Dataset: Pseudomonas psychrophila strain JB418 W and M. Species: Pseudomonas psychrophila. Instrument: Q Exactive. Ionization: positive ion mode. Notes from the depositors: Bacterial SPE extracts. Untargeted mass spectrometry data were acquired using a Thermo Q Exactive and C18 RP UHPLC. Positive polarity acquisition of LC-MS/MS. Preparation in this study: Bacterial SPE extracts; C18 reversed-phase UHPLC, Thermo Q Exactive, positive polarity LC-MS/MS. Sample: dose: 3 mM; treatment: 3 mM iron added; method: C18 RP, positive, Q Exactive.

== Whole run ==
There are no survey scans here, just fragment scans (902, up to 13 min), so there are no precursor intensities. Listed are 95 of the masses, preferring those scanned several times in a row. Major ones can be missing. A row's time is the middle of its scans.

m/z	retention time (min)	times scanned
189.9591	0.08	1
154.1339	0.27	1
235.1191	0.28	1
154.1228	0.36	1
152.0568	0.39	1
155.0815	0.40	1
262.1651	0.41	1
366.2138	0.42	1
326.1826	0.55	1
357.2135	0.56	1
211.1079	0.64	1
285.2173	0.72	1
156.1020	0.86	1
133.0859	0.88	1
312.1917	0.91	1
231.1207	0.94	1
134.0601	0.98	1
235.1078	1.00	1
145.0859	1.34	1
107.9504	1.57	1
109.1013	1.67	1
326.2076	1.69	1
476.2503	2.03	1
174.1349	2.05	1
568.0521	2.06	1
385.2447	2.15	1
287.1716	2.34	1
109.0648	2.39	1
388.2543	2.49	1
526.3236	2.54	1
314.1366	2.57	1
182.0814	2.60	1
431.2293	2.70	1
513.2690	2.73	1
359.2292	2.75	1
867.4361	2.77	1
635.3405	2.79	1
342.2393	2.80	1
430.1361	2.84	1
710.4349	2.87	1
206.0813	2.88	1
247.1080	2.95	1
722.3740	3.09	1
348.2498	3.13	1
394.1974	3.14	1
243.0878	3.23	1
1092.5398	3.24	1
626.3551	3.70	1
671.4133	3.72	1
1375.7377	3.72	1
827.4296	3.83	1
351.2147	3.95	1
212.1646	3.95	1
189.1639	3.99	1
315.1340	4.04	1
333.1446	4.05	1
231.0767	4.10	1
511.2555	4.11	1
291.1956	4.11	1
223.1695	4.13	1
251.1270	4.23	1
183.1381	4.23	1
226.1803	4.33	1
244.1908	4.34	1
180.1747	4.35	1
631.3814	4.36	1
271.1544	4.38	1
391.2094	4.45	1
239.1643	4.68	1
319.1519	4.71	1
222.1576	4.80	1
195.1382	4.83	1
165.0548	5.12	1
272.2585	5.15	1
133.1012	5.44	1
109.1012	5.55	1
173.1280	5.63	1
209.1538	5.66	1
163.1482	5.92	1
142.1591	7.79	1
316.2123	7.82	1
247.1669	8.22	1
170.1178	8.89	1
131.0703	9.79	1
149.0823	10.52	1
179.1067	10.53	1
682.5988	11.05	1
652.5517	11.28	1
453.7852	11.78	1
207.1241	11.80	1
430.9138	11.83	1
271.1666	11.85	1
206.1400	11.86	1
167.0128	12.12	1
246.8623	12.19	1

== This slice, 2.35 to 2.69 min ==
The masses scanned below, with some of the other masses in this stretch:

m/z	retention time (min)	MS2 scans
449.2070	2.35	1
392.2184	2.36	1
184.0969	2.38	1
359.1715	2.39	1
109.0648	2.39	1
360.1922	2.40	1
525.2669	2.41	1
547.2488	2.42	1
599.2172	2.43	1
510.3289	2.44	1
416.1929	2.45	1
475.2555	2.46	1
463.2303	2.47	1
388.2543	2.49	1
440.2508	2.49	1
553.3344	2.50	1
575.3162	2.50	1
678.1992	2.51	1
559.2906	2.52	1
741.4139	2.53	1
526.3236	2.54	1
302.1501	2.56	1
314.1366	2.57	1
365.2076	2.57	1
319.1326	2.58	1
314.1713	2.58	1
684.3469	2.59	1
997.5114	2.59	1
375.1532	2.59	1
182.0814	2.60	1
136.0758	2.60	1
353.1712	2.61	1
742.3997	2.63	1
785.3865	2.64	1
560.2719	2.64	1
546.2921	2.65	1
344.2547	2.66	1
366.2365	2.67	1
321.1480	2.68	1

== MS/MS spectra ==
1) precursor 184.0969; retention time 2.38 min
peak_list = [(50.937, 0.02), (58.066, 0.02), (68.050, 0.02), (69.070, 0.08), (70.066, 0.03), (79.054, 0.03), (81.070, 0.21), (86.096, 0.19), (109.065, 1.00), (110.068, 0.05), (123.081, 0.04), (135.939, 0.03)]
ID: Ion formula C9H14NO3+; adduct and structure open. Confidence 0.99.
Annotated peaks:
  109.065 C7H9O+
  86.096 C5H12N+
  81.070 C6H9+
  69.070 C5H9+
Possible structures for C9H13NO3 [M+H]+ (probability):
  3,4,5,6-Tetrahydrohippurate, O=C(O)CNC(=O)C1=CCCCC1 0.09
  O=C(O)CNC(=O)C=C1CCCC1 (in silico) 0.05
  something else 0.86

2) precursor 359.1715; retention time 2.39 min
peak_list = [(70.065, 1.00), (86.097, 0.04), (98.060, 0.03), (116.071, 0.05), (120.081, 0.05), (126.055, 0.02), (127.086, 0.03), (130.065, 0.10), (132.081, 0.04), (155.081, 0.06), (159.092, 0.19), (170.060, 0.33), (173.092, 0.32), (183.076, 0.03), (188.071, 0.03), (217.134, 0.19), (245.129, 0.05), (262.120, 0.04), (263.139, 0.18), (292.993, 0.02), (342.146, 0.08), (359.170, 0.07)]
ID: [M+H]+ of C18H22N4O4; a weak lead is NC(Cc1c[nH]c2ccccc12)C(=O)N1CCCC1C(=O)NCC(=O)O or something close to it. Confidence 0.52.
Annotated peaks:
  359.170 C18H23N4O4+ precursor
  342.146 C18H20N3O4+
  263.139 C14H19N2O3+
  245.129 C14H17N2O2+
  217.134 C13H17N2O+
  173.092 C7H13N2O3+
  170.060 C11H8NO+
  159.092 C10H11N2+
  155.081 C7H11N2O2+
  130.065 C9H8N+
  120.081 C8H10N+
  116.071 C5H10NO2+
  70.065 C4H8N+
Possible structures for C18H22N4O4 [M+H]+ (probability):
  NC(Cc1c[nH]c2ccccc12)C(=O)N1CCCC1C(=O)NCC(=O)O 0.35
  something else 0.65

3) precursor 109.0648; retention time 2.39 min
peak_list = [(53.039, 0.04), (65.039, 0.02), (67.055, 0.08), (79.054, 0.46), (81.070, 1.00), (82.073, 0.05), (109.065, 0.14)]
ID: Ion formula C7H9O+; adduct and structure open. Confidence 1.00.
Annotated peaks:
  109.065 C7H9O+ precursor
  81.070 C6H9+
  79.054 C6H7+
  67.055 C5H7+

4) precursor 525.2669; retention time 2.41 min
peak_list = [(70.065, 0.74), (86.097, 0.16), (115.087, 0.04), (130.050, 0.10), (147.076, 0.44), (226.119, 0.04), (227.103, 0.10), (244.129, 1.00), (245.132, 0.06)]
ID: Ion formula C23H37N6O8+; adduct and structure open. Confidence 0.94.
Annotated peaks:
  244.129 C10H18N3O4+
  227.103 C10H15N2O4+
  147.076 C5H11N2O3+
  130.050 C5H8NO3+
  115.087 C5H11N2O+
  86.097 C5H12N+
  70.065 C4H8N+

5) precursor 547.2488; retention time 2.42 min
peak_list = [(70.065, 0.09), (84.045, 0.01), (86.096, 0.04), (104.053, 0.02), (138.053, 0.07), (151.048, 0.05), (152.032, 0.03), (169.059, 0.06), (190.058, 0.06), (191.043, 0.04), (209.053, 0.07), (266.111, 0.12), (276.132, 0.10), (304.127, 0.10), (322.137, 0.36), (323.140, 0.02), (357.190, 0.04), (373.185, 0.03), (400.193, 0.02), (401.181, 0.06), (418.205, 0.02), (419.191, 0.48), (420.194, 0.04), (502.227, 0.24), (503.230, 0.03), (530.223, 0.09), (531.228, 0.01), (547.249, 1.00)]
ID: C23H36N6NaO8+; most likely C23H36N6O8 as [M+Na]+. No structure assigned. Confidence 0.98.
Annotated peaks:
  547.249 C23H36N6NaO8+ precursor
  530.223 C23H33N5NaO8+
  502.227 C22H33N5NaO7+
  419.191 C18H28N4NaO6+
  401.181 C18H26N4NaO5+
  357.190 C17H26N4NaO3+
  322.137 C13H21N3NaO5+
  304.127 C13H19N3NaO4+
  276.132 C12H19N3NaO3+
  266.111 C10H17N3NaO4+
  191.043 C7H8N2NaO3+
  190.058 C7H9N3NaO2+
  169.059 C5H10N2NaO3+
  152.032 C5H7NNaO3+
  151.048 C5H8N2NaO2+
  138.053 C5H9NNaO2+
  86.096 C5H12N+
  70.065 C4H8N+
Possible structures for C23H36N6O8 [M+Na]+ (probability):
  CCC(C)C(NC(=O)CNC(=O)C1CCC(=O)N1)C(=O)N1CCCC1C(=O)NC(CCC(N)=O)C(=O)O (in silico) 0.08
  CC(C)CC(NC(=O)CNC(=O)C1CCC(=O)N1)C(=O)N1CCCC1C(=O)NC(CCC(N)=O)C(=O)O (in silico) 0.03
  something else 0.89

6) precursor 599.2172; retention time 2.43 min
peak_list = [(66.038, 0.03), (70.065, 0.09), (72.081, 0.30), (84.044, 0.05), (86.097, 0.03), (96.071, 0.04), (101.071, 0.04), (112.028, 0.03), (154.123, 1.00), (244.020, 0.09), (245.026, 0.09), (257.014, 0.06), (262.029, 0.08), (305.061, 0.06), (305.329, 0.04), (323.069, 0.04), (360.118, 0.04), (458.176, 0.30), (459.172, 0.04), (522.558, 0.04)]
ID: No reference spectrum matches. No formula scored well. Fragments with one fitting formula: 154.123 C9H16NO+, 72.081 C4H10N+, 70.065 C4H8N+.

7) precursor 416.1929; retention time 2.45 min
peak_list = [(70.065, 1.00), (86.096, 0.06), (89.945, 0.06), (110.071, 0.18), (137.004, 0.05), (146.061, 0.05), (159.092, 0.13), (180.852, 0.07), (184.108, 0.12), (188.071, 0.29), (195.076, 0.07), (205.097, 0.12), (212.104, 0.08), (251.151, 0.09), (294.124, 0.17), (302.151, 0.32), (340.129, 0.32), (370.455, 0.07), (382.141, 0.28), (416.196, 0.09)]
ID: [M+H]+ of C20H25N5O5; a weak lead is NC(=O)CC(N)C(=O)N1CCCC1C(=O)NC(Cc1c[nH]c2ccccc12)C(=O)O or something close to it. Confidence 0.68. Likely class: Carboxylic acids and derivatives.
Annotated peaks:
  416.196 C20H26N5O5+ precursor
  340.129 C18H18N3O4+
  302.151 C16H20N3O3+
  294.124 C17H16N3O2+
  251.151 C12H19N4O2+
  212.104 C9H14N3O3+
  205.097 C11H13N2O2+
  195.076 C9H11N2O3+
  188.071 C11H10NO2+
  184.108 C8H14N3O2+
  159.092 C10H11N2+
  146.061 C9H8NO+
  110.071 C5H8N3+
  86.096 C5H12N+
  70.065 C4H8N+

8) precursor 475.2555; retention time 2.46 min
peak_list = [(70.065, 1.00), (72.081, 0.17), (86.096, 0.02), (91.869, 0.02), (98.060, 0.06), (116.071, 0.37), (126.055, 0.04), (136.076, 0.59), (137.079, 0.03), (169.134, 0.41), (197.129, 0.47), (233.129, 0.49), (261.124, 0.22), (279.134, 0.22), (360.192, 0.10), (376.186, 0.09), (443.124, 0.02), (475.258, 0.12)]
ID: C24H35N4O6+; most likely C24H34N4O6 as [M+H]+. No structure assigned. Confidence 0.95.
Annotated peaks:
  475.258 C24H35N4O6+ precursor
  376.186 C19H26N3O5+
  360.192 C19H26N3O4+
  279.134 C14H19N2O4+
  261.124 C14H17N2O3+
  233.129 C13H17N2O2+
  197.129 C10H17N2O2+
  169.134 C9H17N2O+
  136.076 C8H10NO+
  126.055 C6H8NO2+
  116.071 C5H10NO2+
  98.060 C5H8NO+
  72.081 C4H10N+
  70.065 C4H8N+
Possible structures for C24H34N4O6 [M+H]+ (probability):
  CC(C)C(N)C(=O)N1CCCC1C(=O)NC(Cc1ccc(O)cc1)C(=O)N1CCCC1C(=O)O (in silico) 0.19
  something else 0.81

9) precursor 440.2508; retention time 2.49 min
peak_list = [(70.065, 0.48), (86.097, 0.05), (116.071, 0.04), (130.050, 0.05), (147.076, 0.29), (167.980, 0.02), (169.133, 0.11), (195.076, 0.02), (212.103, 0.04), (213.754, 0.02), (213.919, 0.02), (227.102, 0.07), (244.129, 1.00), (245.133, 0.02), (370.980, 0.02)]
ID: C20H34N5O6+; most likely C20H33N5O6 as [M+H]+. No structure assigned. Confidence 0.99.
Annotated peaks:
  244.129 C10H18N3O4+
  227.102 C10H15N2O4+
  169.133 C9H17N2O+
  147.076 C5H11N2O3+
  130.050 C5H8NO3+
  116.071 C5H10NO2+
  86.097 C5H12N+
  70.065 C4H8N+
Possible structures for C20H33N5O6 [M+H]+ (probability):
  CC(C)C(NC(=O)C1CCCN1)C(=O)N1CCCC1C(=O)NC(CCC(N)=O)C(=O)O (in silico) 0.22
  something else 0.78

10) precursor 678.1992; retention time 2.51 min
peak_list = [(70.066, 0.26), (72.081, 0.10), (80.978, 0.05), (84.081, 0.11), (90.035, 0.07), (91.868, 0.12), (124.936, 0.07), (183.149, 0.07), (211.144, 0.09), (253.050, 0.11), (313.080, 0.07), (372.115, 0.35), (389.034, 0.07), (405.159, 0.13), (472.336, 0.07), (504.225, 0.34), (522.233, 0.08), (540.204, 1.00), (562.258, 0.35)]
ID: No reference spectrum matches. No formula scored well. Fragments with one fitting formula: 84.081 C5H10N+, 70.066 C4H8N+.

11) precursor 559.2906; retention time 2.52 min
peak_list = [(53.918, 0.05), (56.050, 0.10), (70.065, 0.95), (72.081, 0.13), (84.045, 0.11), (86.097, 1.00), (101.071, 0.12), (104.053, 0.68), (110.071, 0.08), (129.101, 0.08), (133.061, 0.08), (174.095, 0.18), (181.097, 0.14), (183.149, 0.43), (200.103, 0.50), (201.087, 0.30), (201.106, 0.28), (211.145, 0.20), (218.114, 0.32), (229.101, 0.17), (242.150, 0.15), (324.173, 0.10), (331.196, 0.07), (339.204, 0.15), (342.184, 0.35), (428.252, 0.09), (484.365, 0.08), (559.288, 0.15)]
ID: [M+H]+ of C24H42N6O7S; a weak lead is CCC(C)C(NC(=O)C1CCCN1C(=O)C(N)CCSC)C(=O)NC(CCC(N)=O)C(=O)NC(C)C(=O)O or something close to it. Confidence 0.52. Likely class: Polypeptides.
Annotated peaks:
  559.288 C24H43N6O7S+ precursor
  339.204 C18H29NO5+•
  242.150 C11H20N3O3+
  218.114 C8H16N3O4+
  211.145 C11H19N2O2+
  201.106 C9H17N2OS+
  201.087 C8H13N2O4+
  200.103 C8H14N3O3+
  183.149 C10H19N2O+
  181.097 C9H13N2O2+
  174.095 C8H16NOS+
  133.061 C4H9N2O3+
  129.101 C6H13N2O+
  110.071 C5H8N3+
  104.053 C4H10NS+
  101.071 C4H9N2O+
  86.097 C5H12N+
  84.045 C4H6NO+
  72.081 C4H10N+
  70.065 C4H8N+
  56.050 C3H6N+
Possible structures for C24H42N6O7S [M+H]+ (probability):
  CCC(C)C(NC(=O)C1CCCN1C(=O)C(N)CCSC)C(=O)NC(CCC(N)=O)C(=O)NC(C)C(=O)O 0.28
  something else 0.72

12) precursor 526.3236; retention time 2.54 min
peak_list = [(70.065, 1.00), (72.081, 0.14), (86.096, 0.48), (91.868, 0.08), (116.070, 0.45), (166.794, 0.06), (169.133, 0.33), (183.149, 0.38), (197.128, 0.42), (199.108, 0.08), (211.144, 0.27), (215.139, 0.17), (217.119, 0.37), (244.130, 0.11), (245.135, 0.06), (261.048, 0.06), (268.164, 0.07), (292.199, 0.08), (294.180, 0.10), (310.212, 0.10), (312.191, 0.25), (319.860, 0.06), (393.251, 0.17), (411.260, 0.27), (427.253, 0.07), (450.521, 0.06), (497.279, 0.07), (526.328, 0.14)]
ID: C25H44N5O7+; most likely C25H43N5O7 as [M+H]+. No structure assigned. Confidence 0.98. Likely class: Polypeptides.
Annotated peaks:
  526.328 C25H44N5O7+ precursor
  411.260 C20H35N4O5+
  312.191 C15H26N3O4+
  310.212 C16H28N3O3+
  244.130 C10H18N3O4+
  217.119 C9H17N2O4+
  215.139 C10H19N2O3+
  211.144 C11H19N2O2+
  199.108 C9H15N2O3+
  197.128 C10H17N2O2+
  183.149 C10H19N2O+
  169.133 C9H17N2O+
  116.070 C5H10NO2+
  86.096 C5H12N+
  72.081 C4H10N+
  70.065 C4H8N+

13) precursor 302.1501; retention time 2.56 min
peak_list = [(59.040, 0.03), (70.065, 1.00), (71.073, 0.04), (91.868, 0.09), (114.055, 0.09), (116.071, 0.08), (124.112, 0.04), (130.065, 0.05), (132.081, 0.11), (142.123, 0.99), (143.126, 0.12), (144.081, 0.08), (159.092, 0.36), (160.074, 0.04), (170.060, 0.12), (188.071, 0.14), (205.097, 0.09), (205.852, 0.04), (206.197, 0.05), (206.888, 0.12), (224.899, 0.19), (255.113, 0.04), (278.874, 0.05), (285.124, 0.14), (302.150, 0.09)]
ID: [M+H]+ of C16H19N3O3; probably trp-pro, NC(Cc1c[nH]c2ccccc12)C(=O)N1CCCC1C(=O)O or a near isomer. Confidence 0.90.
Annotated peaks:
  302.150 C16H20N3O3+ precursor
  285.124 C16H17N2O3+
  205.097 C11H13N2O2+
  188.071 C11H10NO2+
  170.060 C11H8NO+
  159.092 C10H11N2+
  144.081 C10H10N+
  142.123 C8H16NO+
  132.081 C9H10N+
  130.065 C9H8N+
  124.112 C8H14N+
  116.071 C5H10NO2+
  114.055 C5H8NO2+
  70.065 C4H8N+

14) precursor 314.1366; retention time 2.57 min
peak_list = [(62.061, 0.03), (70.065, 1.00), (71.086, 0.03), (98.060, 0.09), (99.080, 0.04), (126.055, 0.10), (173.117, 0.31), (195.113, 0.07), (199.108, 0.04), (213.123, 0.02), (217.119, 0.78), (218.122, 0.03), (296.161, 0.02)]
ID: Tentative composition C13H25KNO5+. Another ion of the same compound would help confirm this. Confidence 0.73.
Annotated peaks:
  173.117 C9H17O3+
  126.055 C6H8NO2+
  98.060 C5H8NO+
  70.065 C4H8N+

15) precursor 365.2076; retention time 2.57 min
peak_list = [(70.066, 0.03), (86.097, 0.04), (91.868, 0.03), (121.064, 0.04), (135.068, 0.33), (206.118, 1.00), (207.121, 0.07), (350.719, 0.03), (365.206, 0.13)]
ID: C19H29N2O5+; most likely C19H28N2O5 as [M+H]+. No structure assigned. Confidence 0.78.
Annotated peaks:
  365.206 C19H29N2O5+ precursor
  206.118 C12H16NO2+
  135.068 C8H9NO+•

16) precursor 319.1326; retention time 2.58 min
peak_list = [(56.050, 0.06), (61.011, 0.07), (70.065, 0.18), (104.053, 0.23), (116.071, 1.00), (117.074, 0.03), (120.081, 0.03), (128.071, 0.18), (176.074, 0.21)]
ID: C13H23N2O5S+; most likely C13H22N2O5S as [M+H]+. No structure assigned. Confidence 1.00.
Annotated peaks:
  176.074 C7H14NO2S+
  128.071 C6H10NO2+
  116.071 C5H10NO2+
  104.053 C4H10NS+
  70.065 C4H8N+
  61.011 C2H5S+
  56.050 C3H6N+
Possible structures for C13H22N2O5S [M+H]+ (probability):
  CSCCC(NC(=O)C(C)O)C(=O)N1CCCC1C(=O)O (in silico) 0.18
  something else 0.82

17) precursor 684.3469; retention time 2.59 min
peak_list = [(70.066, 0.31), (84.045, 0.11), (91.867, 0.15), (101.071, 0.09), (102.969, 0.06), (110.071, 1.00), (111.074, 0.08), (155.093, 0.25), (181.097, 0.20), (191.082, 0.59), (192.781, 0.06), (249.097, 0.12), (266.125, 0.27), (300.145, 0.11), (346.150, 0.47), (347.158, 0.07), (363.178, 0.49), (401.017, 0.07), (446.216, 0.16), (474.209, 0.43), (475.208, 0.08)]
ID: Tentative composition C32H46N9O8+. Confidence 0.64.
Annotated peaks:
  474.209 C21H28N7O6+
  363.178 C16H23N6O4+
  347.158 C14H19N8O3+
  266.125 C11H16N5O3+
  249.097 C10H17O7+
  191.082 C10H11N2O2+
  181.097 C9H13N2O2+
  155.093 C6H11N4O+
  110.071 C5H8N3+
  101.071 C4H9N2O+
  84.045 C4H6NO+
  70.066 C4H8N+

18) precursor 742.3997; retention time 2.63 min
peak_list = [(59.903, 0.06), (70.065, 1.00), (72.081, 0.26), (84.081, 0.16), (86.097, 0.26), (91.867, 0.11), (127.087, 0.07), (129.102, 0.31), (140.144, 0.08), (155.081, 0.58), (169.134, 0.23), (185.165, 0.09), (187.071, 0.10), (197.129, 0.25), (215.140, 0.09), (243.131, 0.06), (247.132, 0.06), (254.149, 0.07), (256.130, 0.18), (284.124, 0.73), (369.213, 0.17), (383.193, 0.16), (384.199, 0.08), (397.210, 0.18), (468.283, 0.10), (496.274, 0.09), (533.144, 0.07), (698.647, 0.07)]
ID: [M+H]+ of C33H55N7O12; a weak lead is CCC(C)C(NC(=O)C(CCC(=O)O)NC(=O)CNC(=O)C1CCCN1C(=O)C(N)C(C)C)C(=O)NC(C(=O)NC(CCC(=O)O)C(=O)O)C(C)C or something close to it. Confidence 0.51.
Annotated peaks:
  496.274 C18H38N7O9+
  383.193 C17H27N4O6+
  284.124 C12H18N3O5+
  215.140 C10H19N2O3+
  197.129 C10H17N2O2+
  187.071 C7H11N2O4+
  185.165 C10H21N2O+
  169.134 C9H17N2O+
  155.081 C7H11N2O2+
  140.144 C9H18N+
  129.102 C6H13N2O+
  127.087 C6H11N2O+
  86.097 C5H12N+
  84.081 C5H10N+
  72.081 C4H10N+
  70.065 C4H8N+
Possible structures for C33H55N7O12 [M+H]+ (probability):
  CCC(C)C(NC(=O)C(CCC(=O)O)NC(=O)CNC(=O)C1CCCN1C(=O)C(N)C(C)C)C(=O)NC(C(=O)NC(CCC(=O)O)C(=O)O)C(C)C 0.43
  CC(C)CC(NC(=O)C(CCC(=O)O)NC(=O)CNC(=O)C1CCCN1C(=O)C(N)C(C)C)C(=O)NC(C(=O)NC(CCC(=O)O)C(=O)O)C(C)C (in silico) 0.03
  something else 0.54

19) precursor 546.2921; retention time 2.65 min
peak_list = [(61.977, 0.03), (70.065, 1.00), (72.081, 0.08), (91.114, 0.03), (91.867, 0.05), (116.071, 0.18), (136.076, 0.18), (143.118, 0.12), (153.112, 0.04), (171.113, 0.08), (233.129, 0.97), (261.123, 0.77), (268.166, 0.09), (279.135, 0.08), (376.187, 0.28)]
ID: [M+H]+ of C27H39N5O7; a weak lead is CC(N)C(=O)NC(C(=O)N1CCCC1C(=O)NC(Cc1ccc(O)cc1)C(=O)N1CCCC1C(=O)O)C(C)C or something close to it. Confidence 0.57.
Annotated peaks:
  376.187 C19H26N3O5+
  279.135 C14H19N2O4+
  268.166 C13H22N3O3+
  261.123 C14H17N2O3+
  233.129 C13H17N2O2+
  171.113 C8H15N2O2+
  143.118 C7H15N2O+
  136.076 C8H10NO+
  116.071 C5H10NO2+
  72.081 C4H10N+
  70.065 C4H8N+

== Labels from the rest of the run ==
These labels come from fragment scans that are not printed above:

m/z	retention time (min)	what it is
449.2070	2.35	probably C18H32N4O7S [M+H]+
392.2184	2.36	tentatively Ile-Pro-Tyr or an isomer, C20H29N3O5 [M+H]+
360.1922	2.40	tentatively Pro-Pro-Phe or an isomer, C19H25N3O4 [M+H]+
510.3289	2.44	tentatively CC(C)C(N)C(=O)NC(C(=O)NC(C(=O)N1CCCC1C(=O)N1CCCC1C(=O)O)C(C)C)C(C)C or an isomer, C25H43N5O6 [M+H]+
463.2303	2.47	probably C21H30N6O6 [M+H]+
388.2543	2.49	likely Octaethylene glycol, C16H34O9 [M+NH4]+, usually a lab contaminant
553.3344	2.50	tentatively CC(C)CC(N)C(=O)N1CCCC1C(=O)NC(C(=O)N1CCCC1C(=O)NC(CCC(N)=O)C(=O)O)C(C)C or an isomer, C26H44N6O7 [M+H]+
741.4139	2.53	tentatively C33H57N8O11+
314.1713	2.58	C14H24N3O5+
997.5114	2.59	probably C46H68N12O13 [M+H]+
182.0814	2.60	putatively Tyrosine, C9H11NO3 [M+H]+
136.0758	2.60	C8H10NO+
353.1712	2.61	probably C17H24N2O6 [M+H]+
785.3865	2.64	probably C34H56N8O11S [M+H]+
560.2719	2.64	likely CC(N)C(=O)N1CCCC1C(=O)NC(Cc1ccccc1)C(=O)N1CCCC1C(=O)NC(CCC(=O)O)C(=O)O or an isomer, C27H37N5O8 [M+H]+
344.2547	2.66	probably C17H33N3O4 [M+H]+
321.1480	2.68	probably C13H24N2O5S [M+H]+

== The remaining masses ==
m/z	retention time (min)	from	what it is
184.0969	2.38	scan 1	C9H14NO3+
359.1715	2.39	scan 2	tentatively NC(Cc1c[nH]c2ccccc12)C(=O)N1CCCC1C(=O)NCC(=O)O or an isomer, C18H22N4O4 [M+H]+
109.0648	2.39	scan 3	C7H9O+
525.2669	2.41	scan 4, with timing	probably [M+H]+ of the molecule that gives 547.2488 (C23H36N6O8)
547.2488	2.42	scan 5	probably C23H36N6O8 [M+Na]+
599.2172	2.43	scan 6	unknown
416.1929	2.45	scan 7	tentatively NC(=O)CC(N)C(=O)N1CCCC1C(=O)NC(Cc1c[nH]c2ccccc12)C(=O)O or an isomer, C20H25N5O5 [M+H]+
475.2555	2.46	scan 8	probably C24H34N4O6 [M+H]+
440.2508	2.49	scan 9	probably C20H33N5O6 [M+H]+
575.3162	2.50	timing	probably [M+Na]+ of the molecule that gives 553.3344 (C26H44N6O7)
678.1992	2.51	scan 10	unknown
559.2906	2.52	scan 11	tentatively CCC(C)C(NC(=O)C1CCCN1C(=O)C(N)CCSC)C(=O)NC(CCC(N)=O)C(=O)NC(C)C(=O)O or an isomer, C24H42N6O7S [M+H]+
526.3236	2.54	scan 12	probably C25H43N5O7 [M+H]+
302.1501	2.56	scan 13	likely trp-pro or an isomer, C16H19N3O3 [M+H]+
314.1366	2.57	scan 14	tentatively C13H25KNO5+
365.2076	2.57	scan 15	probably C19H28N2O5 [M+H]+
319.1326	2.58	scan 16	probably C13H22N2O5S [M+H]+
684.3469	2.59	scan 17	tentatively C32H46N9O8+
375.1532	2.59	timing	probably [M+Na]+ of the molecule that gives 353.1712 (C17H24N2O6)
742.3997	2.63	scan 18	tentatively CCC(C)C(NC(=O)C(CCC(=O)O)NC(=O)CNC(=O)C1CCCN1C(=O)C(N)C(C)C)C(=O)NC(C(=O)NC(CCC(=O)O)C(=O)O)C(C)C or an isomer, C33H55N7O12 [M+H]+
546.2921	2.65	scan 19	tentatively CC(N)C(=O)NC(C(=O)N1CCCC1C(=O)NC(Cc1ccc(O)cc1)C(=O)N1CCCC1C(=O)O)C(C)C or an isomer, C27H39N5O7 [M+H]+
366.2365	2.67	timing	probably [M+Na]+ of the molecule that gives 344.2547 (C17H33N3O4)

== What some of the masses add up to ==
- At 2.42 min, 2 masses probably come from one molecule, C23H36N6O8: 547.2488 [M+Na]+ and 525.2669 [M+H]+.
- At 2.50 min, 2 masses probably come from one molecule, tentatively CC(C)CC(N)C(=O)N1CCCC1C(=O)NC(C(=O)N1CCCC1C(=O)NC(CCC(N)=O)C(=O)O)C(C)C or an isomer (C26H44N6O7): 553.3344 [M+H]+ and 575.3162 [M+Na]+.
- At 2.61 min, 2 masses probably come from one molecule, C17H24N2O6: 353.1712 [M+H]+ and 375.1532 [M+Na]+.
- At 2.66 min, 2 masses probably come from one molecule, C17H33N3O4: 344.2547 [M+H]+ and 366.2365 [M+Na]+.